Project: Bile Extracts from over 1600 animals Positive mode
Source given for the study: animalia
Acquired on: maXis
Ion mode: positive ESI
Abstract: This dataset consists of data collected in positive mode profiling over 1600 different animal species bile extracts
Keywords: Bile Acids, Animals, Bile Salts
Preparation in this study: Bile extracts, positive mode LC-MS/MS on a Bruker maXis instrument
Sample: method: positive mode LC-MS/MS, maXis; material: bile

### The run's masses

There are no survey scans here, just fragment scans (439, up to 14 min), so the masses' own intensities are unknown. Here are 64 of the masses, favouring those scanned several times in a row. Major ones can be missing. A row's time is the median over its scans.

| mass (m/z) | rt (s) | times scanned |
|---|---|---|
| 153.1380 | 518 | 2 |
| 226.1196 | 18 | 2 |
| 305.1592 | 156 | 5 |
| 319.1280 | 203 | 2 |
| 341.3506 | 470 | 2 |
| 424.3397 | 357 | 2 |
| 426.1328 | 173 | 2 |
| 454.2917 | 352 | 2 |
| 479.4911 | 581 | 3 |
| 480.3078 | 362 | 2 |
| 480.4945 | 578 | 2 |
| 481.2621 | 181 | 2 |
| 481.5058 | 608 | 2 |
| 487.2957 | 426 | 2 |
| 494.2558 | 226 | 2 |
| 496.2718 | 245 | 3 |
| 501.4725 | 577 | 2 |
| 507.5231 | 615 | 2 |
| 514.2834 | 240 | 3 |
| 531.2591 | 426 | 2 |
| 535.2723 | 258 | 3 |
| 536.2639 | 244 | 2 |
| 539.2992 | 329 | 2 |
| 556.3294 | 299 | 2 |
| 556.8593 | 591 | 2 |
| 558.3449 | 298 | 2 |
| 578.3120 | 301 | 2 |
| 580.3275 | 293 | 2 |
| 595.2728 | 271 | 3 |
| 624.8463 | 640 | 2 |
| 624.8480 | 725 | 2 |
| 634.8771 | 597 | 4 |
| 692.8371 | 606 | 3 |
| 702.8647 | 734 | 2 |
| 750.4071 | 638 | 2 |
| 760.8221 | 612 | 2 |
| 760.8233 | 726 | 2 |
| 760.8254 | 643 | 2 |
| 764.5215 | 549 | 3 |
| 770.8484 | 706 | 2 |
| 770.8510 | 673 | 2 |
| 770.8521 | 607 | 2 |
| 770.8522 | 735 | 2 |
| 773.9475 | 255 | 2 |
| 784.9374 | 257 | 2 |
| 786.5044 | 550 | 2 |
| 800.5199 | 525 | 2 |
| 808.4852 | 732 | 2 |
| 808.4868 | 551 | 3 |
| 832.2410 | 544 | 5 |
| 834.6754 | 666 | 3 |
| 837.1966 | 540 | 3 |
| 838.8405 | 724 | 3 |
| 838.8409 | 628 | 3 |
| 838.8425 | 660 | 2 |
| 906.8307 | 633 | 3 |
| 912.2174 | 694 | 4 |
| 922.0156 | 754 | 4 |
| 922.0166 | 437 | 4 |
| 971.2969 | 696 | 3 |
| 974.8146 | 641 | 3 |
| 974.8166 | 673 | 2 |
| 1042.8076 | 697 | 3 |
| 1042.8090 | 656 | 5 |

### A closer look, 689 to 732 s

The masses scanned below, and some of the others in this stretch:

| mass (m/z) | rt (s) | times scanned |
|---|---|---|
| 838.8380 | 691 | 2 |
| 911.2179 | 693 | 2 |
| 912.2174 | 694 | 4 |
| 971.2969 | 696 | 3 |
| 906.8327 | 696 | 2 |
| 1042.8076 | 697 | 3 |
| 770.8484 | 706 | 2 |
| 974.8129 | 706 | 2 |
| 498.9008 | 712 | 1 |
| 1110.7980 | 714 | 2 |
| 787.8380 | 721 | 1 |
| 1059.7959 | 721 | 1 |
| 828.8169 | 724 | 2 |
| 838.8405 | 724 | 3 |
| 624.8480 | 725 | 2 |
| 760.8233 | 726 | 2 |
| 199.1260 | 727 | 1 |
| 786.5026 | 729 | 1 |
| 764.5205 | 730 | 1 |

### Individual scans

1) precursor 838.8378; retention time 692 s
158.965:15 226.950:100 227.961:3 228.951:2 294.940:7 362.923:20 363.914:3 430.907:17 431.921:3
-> Reads as salt cluster ion.

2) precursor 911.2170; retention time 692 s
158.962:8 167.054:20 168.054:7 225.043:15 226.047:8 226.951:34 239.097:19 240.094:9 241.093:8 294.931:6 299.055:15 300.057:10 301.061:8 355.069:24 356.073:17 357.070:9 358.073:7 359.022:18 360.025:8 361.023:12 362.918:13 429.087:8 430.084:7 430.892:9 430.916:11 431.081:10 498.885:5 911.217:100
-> Reads as siloxane background ion.

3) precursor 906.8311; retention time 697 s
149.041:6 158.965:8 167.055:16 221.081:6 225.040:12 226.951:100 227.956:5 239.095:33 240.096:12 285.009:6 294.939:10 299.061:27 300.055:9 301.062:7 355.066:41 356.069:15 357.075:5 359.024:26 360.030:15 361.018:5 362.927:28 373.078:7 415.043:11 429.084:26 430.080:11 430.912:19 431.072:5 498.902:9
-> Reads as salt cluster ion. A better scan would help confirm this.

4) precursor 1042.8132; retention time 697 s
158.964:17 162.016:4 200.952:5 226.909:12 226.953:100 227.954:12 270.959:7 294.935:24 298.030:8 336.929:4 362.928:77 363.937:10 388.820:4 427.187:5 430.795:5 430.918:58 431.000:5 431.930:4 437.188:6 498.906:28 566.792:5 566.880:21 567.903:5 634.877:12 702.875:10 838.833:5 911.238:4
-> Reads as salt cluster ion (C15H11O26F6Na14+).

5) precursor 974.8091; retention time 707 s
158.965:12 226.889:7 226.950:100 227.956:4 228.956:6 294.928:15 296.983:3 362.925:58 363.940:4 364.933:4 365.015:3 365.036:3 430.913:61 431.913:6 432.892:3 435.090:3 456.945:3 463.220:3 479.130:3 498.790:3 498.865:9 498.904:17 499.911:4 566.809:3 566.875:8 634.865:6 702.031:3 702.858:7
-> Best ion formula, uncertain: C63H108NO6+. A better scan would help confirm this. Much of the strong signal is not assigned to this ion.

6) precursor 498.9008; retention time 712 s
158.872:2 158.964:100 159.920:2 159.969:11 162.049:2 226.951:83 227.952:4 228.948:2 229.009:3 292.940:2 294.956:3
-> Reads as salt cluster ion.

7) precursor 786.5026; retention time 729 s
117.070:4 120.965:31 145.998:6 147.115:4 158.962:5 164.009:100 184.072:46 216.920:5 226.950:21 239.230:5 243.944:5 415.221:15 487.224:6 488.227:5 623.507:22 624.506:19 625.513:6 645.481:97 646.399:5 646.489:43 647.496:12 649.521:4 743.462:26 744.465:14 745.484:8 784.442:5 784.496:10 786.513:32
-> Ion formula C43H74NNaO8P+; adduct and structure open.
Annotated peaks:
- m/z 745.484 C43H70O8P+
- m/z 743.462 C41H69NaO8P+ (C2H5N lost)
- m/z 117.070 C9H9+

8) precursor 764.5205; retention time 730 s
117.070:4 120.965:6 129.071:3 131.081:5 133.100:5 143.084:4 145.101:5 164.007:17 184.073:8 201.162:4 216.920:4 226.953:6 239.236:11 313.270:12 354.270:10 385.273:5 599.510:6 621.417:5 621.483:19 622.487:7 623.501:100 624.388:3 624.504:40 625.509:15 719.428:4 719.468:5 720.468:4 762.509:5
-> Ion formula C43H75NO8P+; adduct and structure open. Class: Glycerophospholipids.
Annotated peaks:
- m/z 719.468 C41H68O8P+ (C2H7N lost)
- m/z 623.501 C41H67O4+
- m/z 313.270 C19H37O3+
- m/z 239.236 C16H31O+
- m/z 184.073 C5H15NO4P+
- m/z 145.101 C11H13+
- m/z 133.100 C10H13+

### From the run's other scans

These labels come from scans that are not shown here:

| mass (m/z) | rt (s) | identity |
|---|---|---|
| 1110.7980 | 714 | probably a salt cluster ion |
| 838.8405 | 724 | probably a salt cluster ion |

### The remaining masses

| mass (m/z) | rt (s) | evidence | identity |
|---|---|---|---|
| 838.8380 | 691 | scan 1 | probably a salt cluster ion |
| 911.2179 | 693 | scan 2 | probably a siloxane background ion |
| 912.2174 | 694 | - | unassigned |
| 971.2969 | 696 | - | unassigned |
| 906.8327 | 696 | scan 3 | probably a salt cluster ion |
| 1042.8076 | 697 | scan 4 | probably a salt cluster ion |
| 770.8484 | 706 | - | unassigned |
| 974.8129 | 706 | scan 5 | tentatively C63H108NO6+ (the spectrum may be mixed) |
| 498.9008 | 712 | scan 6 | probably a salt cluster ion |
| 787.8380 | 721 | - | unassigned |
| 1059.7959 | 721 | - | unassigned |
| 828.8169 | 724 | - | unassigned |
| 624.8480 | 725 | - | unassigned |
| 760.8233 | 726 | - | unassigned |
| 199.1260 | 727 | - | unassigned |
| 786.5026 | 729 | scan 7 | C43H74NNaO8P+ |
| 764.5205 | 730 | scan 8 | C43H75NO8P+ |